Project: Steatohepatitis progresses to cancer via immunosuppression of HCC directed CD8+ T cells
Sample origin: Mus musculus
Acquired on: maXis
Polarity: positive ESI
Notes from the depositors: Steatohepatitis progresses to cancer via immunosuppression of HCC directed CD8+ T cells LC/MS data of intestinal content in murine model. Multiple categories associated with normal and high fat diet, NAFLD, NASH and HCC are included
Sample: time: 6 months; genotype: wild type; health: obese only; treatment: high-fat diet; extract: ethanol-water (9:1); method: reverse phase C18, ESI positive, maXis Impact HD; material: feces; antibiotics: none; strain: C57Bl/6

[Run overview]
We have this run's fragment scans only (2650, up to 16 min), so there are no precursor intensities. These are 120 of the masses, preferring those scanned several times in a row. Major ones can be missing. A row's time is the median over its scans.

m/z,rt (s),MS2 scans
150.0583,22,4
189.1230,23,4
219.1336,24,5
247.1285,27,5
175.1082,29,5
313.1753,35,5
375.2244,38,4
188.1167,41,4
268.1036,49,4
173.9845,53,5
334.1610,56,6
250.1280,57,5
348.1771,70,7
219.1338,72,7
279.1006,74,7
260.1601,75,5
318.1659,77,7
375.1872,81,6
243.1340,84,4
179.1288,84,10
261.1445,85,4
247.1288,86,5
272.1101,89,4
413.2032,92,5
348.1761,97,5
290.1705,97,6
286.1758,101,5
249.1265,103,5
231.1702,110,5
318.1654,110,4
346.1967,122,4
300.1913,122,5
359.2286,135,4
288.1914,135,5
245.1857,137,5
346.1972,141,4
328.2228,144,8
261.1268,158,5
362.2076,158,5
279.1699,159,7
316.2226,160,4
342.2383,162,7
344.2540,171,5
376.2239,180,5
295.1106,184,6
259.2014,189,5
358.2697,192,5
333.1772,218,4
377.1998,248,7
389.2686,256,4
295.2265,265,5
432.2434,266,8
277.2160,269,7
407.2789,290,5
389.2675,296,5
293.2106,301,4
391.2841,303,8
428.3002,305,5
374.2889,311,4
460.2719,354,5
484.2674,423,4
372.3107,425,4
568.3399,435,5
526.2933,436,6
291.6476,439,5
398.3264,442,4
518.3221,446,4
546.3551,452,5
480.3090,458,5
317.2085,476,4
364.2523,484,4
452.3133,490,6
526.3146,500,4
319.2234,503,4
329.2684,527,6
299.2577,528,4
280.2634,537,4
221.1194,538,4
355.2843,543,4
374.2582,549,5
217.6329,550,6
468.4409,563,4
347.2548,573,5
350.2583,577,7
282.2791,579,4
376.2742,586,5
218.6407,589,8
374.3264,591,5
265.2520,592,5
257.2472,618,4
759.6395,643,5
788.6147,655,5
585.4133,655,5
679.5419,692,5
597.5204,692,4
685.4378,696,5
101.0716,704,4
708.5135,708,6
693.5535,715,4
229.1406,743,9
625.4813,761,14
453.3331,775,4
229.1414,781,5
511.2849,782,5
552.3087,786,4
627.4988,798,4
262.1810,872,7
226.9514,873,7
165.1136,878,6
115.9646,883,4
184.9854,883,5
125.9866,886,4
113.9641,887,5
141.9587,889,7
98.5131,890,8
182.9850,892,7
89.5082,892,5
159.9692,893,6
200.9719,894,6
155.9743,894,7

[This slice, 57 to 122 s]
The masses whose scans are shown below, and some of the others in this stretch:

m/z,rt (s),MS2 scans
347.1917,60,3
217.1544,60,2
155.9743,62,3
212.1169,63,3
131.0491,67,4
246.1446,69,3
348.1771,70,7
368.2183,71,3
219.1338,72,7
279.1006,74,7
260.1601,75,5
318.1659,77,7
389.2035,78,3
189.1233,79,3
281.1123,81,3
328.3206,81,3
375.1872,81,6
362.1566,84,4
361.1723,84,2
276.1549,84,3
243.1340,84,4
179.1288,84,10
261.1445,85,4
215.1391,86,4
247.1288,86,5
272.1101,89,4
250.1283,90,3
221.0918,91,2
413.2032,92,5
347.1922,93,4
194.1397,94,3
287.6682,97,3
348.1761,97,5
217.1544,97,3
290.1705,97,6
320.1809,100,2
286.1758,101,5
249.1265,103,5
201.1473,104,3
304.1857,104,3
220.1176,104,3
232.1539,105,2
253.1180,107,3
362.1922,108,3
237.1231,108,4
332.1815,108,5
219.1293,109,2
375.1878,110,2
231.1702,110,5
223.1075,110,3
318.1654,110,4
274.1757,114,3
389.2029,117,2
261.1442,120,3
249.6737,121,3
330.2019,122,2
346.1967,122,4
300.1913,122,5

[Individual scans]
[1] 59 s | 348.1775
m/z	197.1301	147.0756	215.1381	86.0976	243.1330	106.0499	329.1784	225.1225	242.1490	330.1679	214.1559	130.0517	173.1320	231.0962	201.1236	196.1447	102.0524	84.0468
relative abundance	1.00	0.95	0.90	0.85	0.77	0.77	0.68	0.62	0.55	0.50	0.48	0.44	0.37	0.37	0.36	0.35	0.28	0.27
Precursor loses H2O to 330.1679. By mass alone: 173.1320 C13H17+, 106.0499 C3H8NO3+. Formula: undetermined. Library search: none.

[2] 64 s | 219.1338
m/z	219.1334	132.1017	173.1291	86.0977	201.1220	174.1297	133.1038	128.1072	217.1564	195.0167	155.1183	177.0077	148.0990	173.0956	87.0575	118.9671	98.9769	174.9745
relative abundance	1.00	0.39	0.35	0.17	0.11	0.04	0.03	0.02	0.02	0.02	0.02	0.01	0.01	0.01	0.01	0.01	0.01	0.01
Likely formula C9H18N2O4 ([M+H]+, ion C9H19N2O4+). A better scan would help confirm this. Confidence 0.93.
Annotated peaks:
  128.1072: C7H14NO+ (loss of C2H5NO3)
  132.1017: C6H14NO2+ (loss of C3H5NO2)
  155.1183: C8H15N2O+ (loss of CH2O2 + H2O)
  173.1291: C8H17N2O2+ (loss of CH2O2)
  219.1334: C9H19N2O4+ precursor
Possible structures for C9H18N2O4 [M+H]+ (probability):
  Serylleucine, CC(C)CC(NC(=O)C(N)CO)C(=O)O, p=0.31
  Ser-Ile, CCC(C)C(NC(=O)C(N)CO)C(=O)O, p=0.08
  something else, p=0.61

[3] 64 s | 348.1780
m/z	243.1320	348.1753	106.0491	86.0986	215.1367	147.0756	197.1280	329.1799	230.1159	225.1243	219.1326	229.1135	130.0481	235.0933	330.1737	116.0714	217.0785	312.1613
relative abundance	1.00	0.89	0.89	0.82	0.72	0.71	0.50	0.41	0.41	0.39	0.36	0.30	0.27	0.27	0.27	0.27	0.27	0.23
By mass alone: 116.0714 C5H10NO2+. Formula: undetermined. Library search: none.

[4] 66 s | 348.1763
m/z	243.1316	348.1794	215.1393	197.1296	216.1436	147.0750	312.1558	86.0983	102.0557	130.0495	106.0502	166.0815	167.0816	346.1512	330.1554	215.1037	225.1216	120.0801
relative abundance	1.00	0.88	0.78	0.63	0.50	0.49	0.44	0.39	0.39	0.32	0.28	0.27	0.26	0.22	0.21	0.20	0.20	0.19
Precursor loses 2 H2O to 312.1558. By mass alone: 130.0495 C5H8NO3+, 106.0502 C3H8NO3+, 102.0557 C4H8NO2+. Formula: undetermined. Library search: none.

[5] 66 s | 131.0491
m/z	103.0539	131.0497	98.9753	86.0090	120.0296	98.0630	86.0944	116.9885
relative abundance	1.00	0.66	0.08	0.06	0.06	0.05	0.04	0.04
Composition C9H7O+; not identified further. A better scan would help confirm this. Confidence 0.98.
Annotated peaks:
  103.0539: C8H7+ (loss of CO)
  131.0497: C9H7O+ precursor

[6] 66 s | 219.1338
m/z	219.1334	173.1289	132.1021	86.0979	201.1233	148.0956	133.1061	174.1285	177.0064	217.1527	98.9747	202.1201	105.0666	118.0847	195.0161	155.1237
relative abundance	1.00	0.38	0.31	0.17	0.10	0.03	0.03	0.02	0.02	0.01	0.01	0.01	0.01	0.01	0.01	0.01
Likely formula C9H18N2O4 ([M+H]+, ion C9H19N2O4+). A better scan would help confirm this. Confidence 0.93.
Annotated peaks:
  132.1021: C6H14NO2+ (loss of C3H5NO2)
  173.1289: C8H17N2O2+ (loss of CH2O2)
  201.1233: C9H17N2O3+ (loss of H2O)
  219.1334: C9H19N2O4+ precursor
Possible structures for C9H18N2O4 [M+H]+ (probability):
  Serylleucine, CC(C)CC(NC(=O)C(N)CO)C(=O)O, p=0.31
  Ser-Ile, CCC(C)C(NC(=O)C(N)CO)C(=O)O, p=0.08
  something else, p=0.61

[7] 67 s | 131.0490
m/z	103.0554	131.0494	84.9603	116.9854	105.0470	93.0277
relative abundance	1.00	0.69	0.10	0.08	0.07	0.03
Best ion formula, uncertain: C9H7O+.

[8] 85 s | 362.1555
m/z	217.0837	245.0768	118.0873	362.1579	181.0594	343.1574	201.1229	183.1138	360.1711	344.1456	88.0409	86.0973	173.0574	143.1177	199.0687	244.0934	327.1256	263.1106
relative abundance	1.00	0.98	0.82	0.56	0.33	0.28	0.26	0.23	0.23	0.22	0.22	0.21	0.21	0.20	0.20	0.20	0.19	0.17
Best ion formula, uncertain: C14H24N3O8+. Confidence 0.59.
Annotated peaks:
  86.0973: C5H12N+
  118.0873: C5H12NO2+
  143.1177: C7H15N2O+
  183.1138: C9H15N2O2+
  201.1229: C9H17N2O3+
  244.0934: C9H14N3O5+
  245.0768: C9H13N2O6+
  344.1456: C14H22N3O7+ (loss of H2O)
  362.1579: C14H24N3O8+ precursor
Possible structures for C14H23N3O8 [M+H]+ (probability):
  Glu-Asp-Val, CC(C)C(NC(=O)C(CC(=O)O)NC(=O)C(N)CCC(=O)O)C(=O)O, p=0.16
  Asp-Glu-Val, CC(C)C(NC(=O)C(CCC(=O)O)NC(=O)C(N)CC(=O)O)C(=O)O, p=0.14
  something else, p=0.70

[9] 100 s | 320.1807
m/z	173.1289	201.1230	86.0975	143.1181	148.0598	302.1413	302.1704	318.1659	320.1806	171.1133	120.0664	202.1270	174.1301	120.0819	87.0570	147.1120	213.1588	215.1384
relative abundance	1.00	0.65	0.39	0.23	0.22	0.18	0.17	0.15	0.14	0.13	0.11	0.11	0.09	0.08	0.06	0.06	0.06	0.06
Likely formula C13H25N3O6 ([M+H]+, ion C13H26N3O6+). Confidence 0.98.
Annotated peaks:
  86.0975: C5H12N+
  120.0664: C4H10NO3+
  120.0819: C8H10N+
  143.1181: C7H15N2O+
  148.0598: C5H10NO4+
  171.1133: C8H15N2O2+
  173.1289: C8H17N2O2+
  201.1230: C9H17N2O3+
  215.1384: C10H19N2O3+
  302.1704: C13H24N3O5+ (loss of H2O)
  320.1806: C13H26N3O6+ precursor
Possible structures for C13H25N3O6 [M+H]+ (probability):
  Ser-Leu-Thr, CC(C)CC(NC(=O)C(N)CO)C(=O)NC(C(=O)O)C(C)O, p=0.06
  Leu-Ser-Thr, CC(C)CC(N)C(=O)NC(CO)C(=O)NC(C(=O)O)C(C)O, p=0.04
  something else, p=0.90

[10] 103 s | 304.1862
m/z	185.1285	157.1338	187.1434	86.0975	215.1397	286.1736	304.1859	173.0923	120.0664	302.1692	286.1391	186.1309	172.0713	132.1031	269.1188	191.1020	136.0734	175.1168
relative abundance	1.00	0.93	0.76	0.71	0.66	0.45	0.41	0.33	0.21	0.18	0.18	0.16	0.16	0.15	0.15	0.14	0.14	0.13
Likely formula C13H25N3O5 ([M+H]+, ion C13H26N3O5+). Confidence 0.92.
Annotated peaks:
  86.0975: C5H12N+
  120.0664: C4H10NO3+
  132.1031: C6H14NO2+
  157.1338: C8H17N2O+
  172.0713: C6H10N3O3+
  173.0923: C7H13N2O3+
  185.1285: C9H17N2O2+
  187.1434: C9H19N2O2+
  191.1020: C7H15N2O4+
  215.1397: C10H19N2O3+ (loss of C3H7NO2)
  304.1859: C13H26N3O5+ precursor

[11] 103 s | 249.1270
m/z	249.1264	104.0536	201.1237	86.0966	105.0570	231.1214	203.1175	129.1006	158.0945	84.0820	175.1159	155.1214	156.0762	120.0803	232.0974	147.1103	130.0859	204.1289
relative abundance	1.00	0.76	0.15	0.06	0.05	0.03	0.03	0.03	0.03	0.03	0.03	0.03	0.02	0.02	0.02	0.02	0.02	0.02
C10H20N2O3S, [M+H]+: met-val or an isomer (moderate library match). CSCCC(N)C(=O)NC(C(=O)O)C(C)C.
Annotated peaks:
  86.0966: C5H12N+
  104.0536: C4H10NS+
  120.0803: C8H10N+
  201.1237: C9H17N2O3+ (loss of CH4S)
  249.1264: C10H21N2O3S+ precursor

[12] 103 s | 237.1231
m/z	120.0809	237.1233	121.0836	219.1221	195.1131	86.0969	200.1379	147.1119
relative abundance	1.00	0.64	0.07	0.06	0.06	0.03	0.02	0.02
Likely formula C12H16N2O3 ([M+H]+, ion C12H17N2O3+). Confidence 0.96.
Annotated peaks:
  120.0809: C8H10N+
  195.1131: C10H15N2O2+ (loss of C2H2O)
  237.1233: C12H17N2O3+ precursor

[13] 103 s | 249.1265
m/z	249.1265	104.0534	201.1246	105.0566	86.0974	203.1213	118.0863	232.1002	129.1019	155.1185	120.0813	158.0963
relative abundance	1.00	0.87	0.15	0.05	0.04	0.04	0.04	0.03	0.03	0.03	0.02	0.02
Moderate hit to met-val, CSCCC(N)C(=O)NC(C(=O)O)C(C)C; C10H20N2O3S as [M+H]+. The formula is firmer than the structure.
Annotated peaks:
  86.0974: C5H12N+
  104.0534: C4H10NS+
  118.0863: C5H12NO2+
  120.0813: C8H10N+
  129.1019: C6H13N2O+
  155.1185: C8H15N2O+ (loss of C2H6O2S)
  201.1246: C9H17N2O3+ (loss of CH4S)
  203.1213: C9H19N2OS+ (loss of CH2O2)
  232.1002: C10H18NO3S+ (loss of NH3)
  249.1265: C10H21N2O3S+ precursor

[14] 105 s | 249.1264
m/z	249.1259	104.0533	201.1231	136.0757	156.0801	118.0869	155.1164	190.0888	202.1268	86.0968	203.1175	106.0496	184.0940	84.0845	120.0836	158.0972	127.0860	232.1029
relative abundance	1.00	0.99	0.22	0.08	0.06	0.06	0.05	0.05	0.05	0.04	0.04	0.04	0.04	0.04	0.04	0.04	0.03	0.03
C10H20N2O3S, [M+H]+: met-val or an isomer (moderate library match). NC(CCSC)C(=O)NC(C(=O)O)C(C)C.
Annotated peaks:
  86.0968: C5H12N+
  104.0533: C4H10NS+
  118.0869: C5H12NO2+
  120.0836: C5H14NS+
  127.0860: C6H11N2O+
  136.0757: C8H10NO+
  201.1231: C9H17N2O3+ (loss of CH4S)
  249.1259: C10H21N2O3S+ precursor

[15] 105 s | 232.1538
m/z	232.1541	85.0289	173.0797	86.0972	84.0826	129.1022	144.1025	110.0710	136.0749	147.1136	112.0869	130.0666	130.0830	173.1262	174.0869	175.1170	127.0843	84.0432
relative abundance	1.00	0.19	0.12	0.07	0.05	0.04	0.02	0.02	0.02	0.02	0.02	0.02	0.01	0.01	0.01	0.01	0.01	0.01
CAR 4:0, C11H21NO4, [M+H]+; acylcarnitine by its class-specific fragments.
Annotated peaks:
  85.0289: C4H5O2+
  86.0972: C5H12N+
  136.0749: C8H10NO+
  144.1025: C7H14NO2+ (loss of C4H8O2)
  232.1541: C11H22NO4+ precursor

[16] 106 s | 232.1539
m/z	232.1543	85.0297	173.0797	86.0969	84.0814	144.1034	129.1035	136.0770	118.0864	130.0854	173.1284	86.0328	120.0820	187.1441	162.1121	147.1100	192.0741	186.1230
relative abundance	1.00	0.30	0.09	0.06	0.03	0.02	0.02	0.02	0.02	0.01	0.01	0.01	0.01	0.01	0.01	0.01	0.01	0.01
CAR 4:0, C11H21NO4, [M+H]+; acylcarnitine by its class-specific fragments.
Annotated peaks:
  84.0814: C5H10N+
  86.0969: C5H12N+
  118.0864: C5H12NO2+
  232.1543: C11H22NO4+ precursor

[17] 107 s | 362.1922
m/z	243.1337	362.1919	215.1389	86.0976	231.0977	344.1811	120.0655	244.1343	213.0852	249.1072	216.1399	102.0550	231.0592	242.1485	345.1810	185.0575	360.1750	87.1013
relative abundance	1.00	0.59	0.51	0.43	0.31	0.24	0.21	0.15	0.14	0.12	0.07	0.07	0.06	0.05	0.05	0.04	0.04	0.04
Likely formula C15H27N3O7 ([M+H]+, ion C15H28N3O7+). Confidence 0.98. Class: Polypeptides.
Annotated peaks:
  102.0550: C4H8NO2+
  120.0655: C4H10NO3+
  215.1389: C10H19N2O3+
  231.0977: C9H15N2O5+
  243.1337: C11H19N2O4+
  249.1072: C9H17N2O6+
  344.1811: C15H26N3O6+ (loss of H2O)
  362.1919: C15H28N3O7+ precursor

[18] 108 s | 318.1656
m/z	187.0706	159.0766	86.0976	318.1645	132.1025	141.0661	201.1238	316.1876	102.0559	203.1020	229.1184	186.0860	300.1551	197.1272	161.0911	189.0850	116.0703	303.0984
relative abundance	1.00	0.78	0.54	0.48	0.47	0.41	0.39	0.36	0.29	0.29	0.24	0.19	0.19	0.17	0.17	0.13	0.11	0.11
Composition C13H24N3O6+; not identified further. Confidence 0.94.
Annotated peaks:
  102.0559: C4H8NO2+
  116.0703: C5H10NO2+
  132.1025: C6H14NO2+
  141.0661: C6H9N2O2+
  159.0766: C6H11N2O3+
  187.0706: C7H11N2O4+
  201.1238: C9H17N2O3+
  203.1020: C8H15N2O4+
  229.1184: C10H17N2O4+ (loss of C3H7NO2)
  300.1551: C13H22N3O5+ (loss of H2O)
  318.1645: C13H24N3O6+ precursor
Possible structures for C13H23N3O6 [M+H]+ (probability):
  Asp-Ala-Ile, CCC(C)C(NC(=O)C(C)NC(=O)C(N)CC(=O)O)C(=O)O, p=0.14
  Gly-Glu-Leu, CC(C)CC(NC(=O)C(CCC(=O)O)NC(=O)CN)C(=O)O, p=0.08
  Gly-Glu-Ile, CCC(C)C(NC(=O)C(CCC(=O)O)NC(=O)CN)C(=O)O, p=0.07
  Glu-Gly-Ile, CCC(C)C(NC(=O)CNC(=O)C(N)CCC(=O)O)C(=O)O, p=0.07
  Ala-Asp-Ile, CCC(C)C(NC(=O)C(CC(=O)O)NC(=O)C(C)N)C(=O)O, p=0.06
  something else, p=0.58

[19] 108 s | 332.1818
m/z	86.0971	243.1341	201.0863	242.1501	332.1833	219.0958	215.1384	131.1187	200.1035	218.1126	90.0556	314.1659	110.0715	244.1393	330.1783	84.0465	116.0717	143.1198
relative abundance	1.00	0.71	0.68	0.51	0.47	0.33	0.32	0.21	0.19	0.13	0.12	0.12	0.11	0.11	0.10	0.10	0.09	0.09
Likely formula C14H25N3O6 ([M+H]+, ion C14H26N3O6+). Confidence 0.93.
Annotated peaks:
  86.0971: C5H12N+
  90.0556: C3H8NO2+
  110.0715: C5H8N3+
  116.0717: C5H10NO2+
  131.1187: C6H15N2O+
  200.1035: C8H14N3O3+
  201.0863: C8H13N2O4+
  215.1384: C10H19N2O3+
  242.1501: C11H20N3O3+ (loss of C3H6O3)
  243.1341: C11H19N2O4+ (loss of C3H7NO2)
  332.1833: C14H26N3O6+ precursor

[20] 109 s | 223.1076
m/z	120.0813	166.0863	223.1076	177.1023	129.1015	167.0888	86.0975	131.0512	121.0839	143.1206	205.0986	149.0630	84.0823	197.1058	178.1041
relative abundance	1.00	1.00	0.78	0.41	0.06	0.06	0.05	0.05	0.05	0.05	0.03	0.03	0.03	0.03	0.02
Neutral formula C11H14N2O3 ([M+H]+); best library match Glycyl-L-phenylalanine, SMILES NCC(=O)NC(Cc1ccccc1)C(=O)O.
Annotated peaks:
  120.0813: C8H10N+ phenylalanine immonium
  166.0863: C9H12NO2+ from *NC(Cc1ccccc1)C(=O)O
  177.1023: C10H13N2O+ (loss of CH2O2)
  223.1076: C11H15N2O3+ precursor

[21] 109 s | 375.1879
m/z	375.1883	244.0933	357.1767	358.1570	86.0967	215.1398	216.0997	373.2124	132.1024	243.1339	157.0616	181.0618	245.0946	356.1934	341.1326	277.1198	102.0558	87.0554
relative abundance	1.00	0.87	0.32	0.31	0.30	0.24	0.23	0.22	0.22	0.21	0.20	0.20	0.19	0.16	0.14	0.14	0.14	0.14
Likely formula C15H26N4O7 ([M+H]+, ion C15H27N4O7+). Confidence 0.97.
Annotated peaks:
  86.0967: C5H12N+
  87.0554: C3H7N2O+
  102.0558: C4H8NO2+
  132.1024: C6H14NO2+
  157.0616: C6H9N2O3+
  181.0618: C8H9N2O3+
  215.1398: C10H19N2O3+
  243.1339: C11H19N2O4+
  244.0933: C9H14N3O5+
  277.1198: C14H17N2O4+
  357.1767: C15H25N4O6+ (loss of H2O)
  375.1883: C15H27N4O7+ precursor

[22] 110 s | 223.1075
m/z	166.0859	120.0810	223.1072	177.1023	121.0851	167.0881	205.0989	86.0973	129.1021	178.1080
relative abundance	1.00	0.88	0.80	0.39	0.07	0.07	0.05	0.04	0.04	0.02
Neutral formula C11H14N2O3 ([M+H]+); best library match Glycyl-L-phenylalanine, SMILES NCC(=O)NC(Cc1ccccc1)C(=O)O. Stereochemistry is not determined.
Annotated peaks:
  120.0810: C8H10N+ phenylalanine immonium
  166.0859: C9H12NO2+ from *NC(Cc1ccccc1)C(=O)O
  177.1023: C10H13N2O+ (loss of CH2O2)
  223.1072: C11H15N2O3+ precursor

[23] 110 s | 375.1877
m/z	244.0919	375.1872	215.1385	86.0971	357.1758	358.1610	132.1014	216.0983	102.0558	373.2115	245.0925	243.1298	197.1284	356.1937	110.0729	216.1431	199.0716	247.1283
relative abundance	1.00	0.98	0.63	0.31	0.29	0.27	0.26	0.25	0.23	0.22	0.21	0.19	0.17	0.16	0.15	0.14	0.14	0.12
Likely formula C15H26N4O7 ([M+H]+, ion C15H27N4O7+). Confidence 0.96.
Annotated peaks:
  86.0971: C5H12N+
  102.0558: C4H8NO2+
  132.1014: C6H14NO2+
  197.1284: C10H17N2O2+
  199.0716: C8H11N2O4+
  215.1385: C10H19N2O3+
  216.0983: C8H14N3O4+
  243.1298: C6H19N4O6+
  244.0919: C9H14N3O5+
  247.1283: C10H19N2O5+
  357.1758: C15H25N4O6+ (loss of H2O)
  358.1610: C15H24N3O7+ (loss of NH3)
  375.1872: C15H27N4O7+ precursor

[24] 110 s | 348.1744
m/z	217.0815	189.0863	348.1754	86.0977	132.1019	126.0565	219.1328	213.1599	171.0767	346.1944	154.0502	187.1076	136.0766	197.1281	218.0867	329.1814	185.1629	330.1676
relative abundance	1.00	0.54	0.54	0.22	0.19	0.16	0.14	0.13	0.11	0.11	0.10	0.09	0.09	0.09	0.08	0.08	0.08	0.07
Likely formula C14H25N3O7 ([M+H]+, ion C14H26N3O7+). Confidence 0.98.
Annotated peaks:
  132.1019: C6H14NO2+
  136.0766: C8H10NO+
  154.0502: C7H8NO3+
  171.0767: C7H11N2O3+
  187.1076: C8H15N2O3+
  189.0863: C7H13N2O4+
  197.1281: C10H17N2O2+
  213.1599: C11H21N2O2+
  217.0815: C8H13N2O5+
  330.1676: C14H24N3O6+ (loss of H2O)
  348.1754: C14H26N3O7+ precursor

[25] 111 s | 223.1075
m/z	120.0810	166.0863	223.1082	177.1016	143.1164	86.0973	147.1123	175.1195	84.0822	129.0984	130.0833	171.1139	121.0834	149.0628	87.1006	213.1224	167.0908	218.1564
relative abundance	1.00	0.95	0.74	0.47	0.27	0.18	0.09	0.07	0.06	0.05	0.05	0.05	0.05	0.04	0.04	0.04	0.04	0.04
Glycyl-phenylalanine, NCC(=O)NC(Cc1ccccc1)C(=O)O or a close isomer (C11H14N2O3, [M+H]+). Confidence 0.95.
Annotated peaks:
  86.0973: C5H12N+
  120.0810: C8H10N+
  166.0863: C9H12NO2+ (loss of C2H3NO)
  177.1016: C10H13N2O+ (loss of CH2O2)
  223.1082: C11H15N2O3+ precursor

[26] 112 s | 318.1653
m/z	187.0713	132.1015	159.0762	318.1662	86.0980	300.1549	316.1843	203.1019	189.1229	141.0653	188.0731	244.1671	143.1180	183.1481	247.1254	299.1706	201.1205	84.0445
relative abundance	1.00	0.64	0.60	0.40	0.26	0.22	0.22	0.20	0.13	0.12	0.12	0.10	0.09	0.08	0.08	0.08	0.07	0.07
Likely formula C13H23N3O6 ([M+H]+, ion C13H24N3O6+). Confidence 0.95.
Annotated peaks:
  84.0445: C4H6NO+
  132.1015: C6H14NO2+
  141.0653: C6H9N2O2+
  143.1180: C7H15N2O+
  159.0762: C6H11N2O3+
  187.0713: C7H11N2O4+
  189.1229: C8H17N2O3+
  203.1019: C8H15N2O4+
  300.1549: C13H22N3O5+ (loss of H2O)
  318.1662: C13H24N3O6+ precursor

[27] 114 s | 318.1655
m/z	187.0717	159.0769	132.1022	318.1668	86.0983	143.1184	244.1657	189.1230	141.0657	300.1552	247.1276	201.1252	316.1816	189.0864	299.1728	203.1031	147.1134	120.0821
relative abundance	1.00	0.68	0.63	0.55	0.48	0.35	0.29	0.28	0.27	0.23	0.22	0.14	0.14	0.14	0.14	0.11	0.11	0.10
Likely formula C13H23N3O6 ([M+H]+, ion C13H24N3O6+). Confidence 0.99.
Annotated peaks:
  132.1022: C6H14NO2+
  141.0657: C6H9N2O2+
  143.1184: C7H15N2O+
  147.1134: C6H15N2O2+
  159.0769: C6H11N2O3+
  187.0717: C7H11N2O4+
  189.0864: C7H13N2O4+
  189.1230: C8H17N2O3+
  203.1031: C8H15N2O4+
  244.1657: C11H22N3O3+ (loss of C2H2O3)
  300.1552: C13H22N3O5+ (loss of H2O)
  318.1668: C13H24N3O6+ precursor

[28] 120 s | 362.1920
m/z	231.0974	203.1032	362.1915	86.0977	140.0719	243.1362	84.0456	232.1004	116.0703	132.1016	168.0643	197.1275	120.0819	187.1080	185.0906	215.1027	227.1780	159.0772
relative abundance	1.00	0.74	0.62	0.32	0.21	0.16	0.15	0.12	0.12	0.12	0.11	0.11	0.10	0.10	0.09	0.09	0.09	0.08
Likely formula C15H27N3O7 ([M+H]+, ion C15H28N3O7+). Confidence 0.95.
Annotated peaks:
  116.0703: C5H10NO2+
  120.0819: C8H10N+
  132.1016: C6H14NO2+
  159.0772: C6H11N2O3+
  187.1080: C8H15N2O3+
  203.1032: C8H15N2O4+
  215.1027: C9H15N2O4+
  231.0974: C9H15N2O5+
  243.1362: C14H17N3O+•
  362.1915: C15H28N3O7+ precursor

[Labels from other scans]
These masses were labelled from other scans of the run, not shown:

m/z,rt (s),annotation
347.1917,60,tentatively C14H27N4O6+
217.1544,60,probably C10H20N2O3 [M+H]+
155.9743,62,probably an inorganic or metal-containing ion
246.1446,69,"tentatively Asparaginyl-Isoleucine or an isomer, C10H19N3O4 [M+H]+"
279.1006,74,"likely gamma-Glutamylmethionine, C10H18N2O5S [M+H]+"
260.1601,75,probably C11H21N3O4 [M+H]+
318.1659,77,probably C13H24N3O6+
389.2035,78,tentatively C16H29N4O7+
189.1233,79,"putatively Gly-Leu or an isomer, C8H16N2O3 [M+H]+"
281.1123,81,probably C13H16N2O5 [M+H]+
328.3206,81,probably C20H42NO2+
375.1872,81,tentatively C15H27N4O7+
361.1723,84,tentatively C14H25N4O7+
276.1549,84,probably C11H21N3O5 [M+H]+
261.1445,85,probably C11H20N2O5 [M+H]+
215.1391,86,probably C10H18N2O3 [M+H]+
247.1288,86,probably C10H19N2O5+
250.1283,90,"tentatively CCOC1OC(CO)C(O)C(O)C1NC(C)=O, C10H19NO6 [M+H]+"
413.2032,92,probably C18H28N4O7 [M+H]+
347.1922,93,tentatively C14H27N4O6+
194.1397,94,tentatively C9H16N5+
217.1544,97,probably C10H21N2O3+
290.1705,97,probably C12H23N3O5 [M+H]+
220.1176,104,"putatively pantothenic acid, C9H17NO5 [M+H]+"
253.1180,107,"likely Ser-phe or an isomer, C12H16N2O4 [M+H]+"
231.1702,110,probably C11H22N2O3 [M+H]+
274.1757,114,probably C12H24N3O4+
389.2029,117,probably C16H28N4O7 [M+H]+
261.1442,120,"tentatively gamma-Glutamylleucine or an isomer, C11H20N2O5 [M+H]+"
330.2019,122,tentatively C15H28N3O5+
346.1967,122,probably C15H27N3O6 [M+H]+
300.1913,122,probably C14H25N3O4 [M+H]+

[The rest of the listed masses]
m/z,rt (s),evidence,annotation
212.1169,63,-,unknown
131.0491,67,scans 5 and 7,probably C9H7O+
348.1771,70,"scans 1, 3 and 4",unknown
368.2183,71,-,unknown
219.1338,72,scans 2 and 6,probably C9H18N2O4 [M+H]+
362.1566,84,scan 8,tentatively C14H24N3O8+
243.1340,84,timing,probably [M+H-H2O]+ of the molecule that gives 261.1445 (C11H20N2O5)
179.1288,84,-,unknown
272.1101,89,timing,probably [M+Na]+ of the molecule that gives 250.1283 (tentatively CCOC1OC(CO)C(O)C(O)C1NC(C)=O)
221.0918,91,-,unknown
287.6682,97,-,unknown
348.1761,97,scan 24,probably C14H25N3O7 [M+H]+
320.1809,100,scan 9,probably C13H25N3O6 [M+H]+
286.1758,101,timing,probably [M+H-H2O]+ of the molecule that gives 304.1857 (C13H25N3O5)
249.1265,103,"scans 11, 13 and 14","tentatively met-val or an isomer, C10H20N2O3S [M+H]+"
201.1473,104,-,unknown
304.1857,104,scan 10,probably C13H25N3O5 [M+H]+
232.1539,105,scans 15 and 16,"CAR 4:0, C11H21NO4 [M+H]+"
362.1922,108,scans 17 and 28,probably C15H27N3O7 [M+H]+
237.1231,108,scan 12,probably C12H16N2O3 [M+H]+
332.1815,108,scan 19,probably C14H25N3O6 [M+H]+
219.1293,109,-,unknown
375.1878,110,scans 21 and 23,probably C15H26N4O7 [M+H]+
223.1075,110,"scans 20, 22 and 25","putatively Glycyl-L-phenylalanine, C11H14N2O3 [M+H]+"
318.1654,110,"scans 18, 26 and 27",probably C13H23N3O6 [M+H]+
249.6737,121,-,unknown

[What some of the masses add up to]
- At 85 s, 2 masses probably come from one molecule, C11H20N2O5: 261.1445 [M+H]+ and 243.1340 [M+H-H2O]+.
- At 90 s, 2 masses probably come from one molecule, tentatively CCOC1OC(CO)C(O)C(O)C1NC(C)=O (C10H19NO6): 250.1283 [M+H]+ and 272.1101 [M+Na]+.
- At 104 s, 2 masses probably come from one molecule, C13H25N3O5: 304.1857 [M+H]+ and 286.1758 [M+H-H2O]+.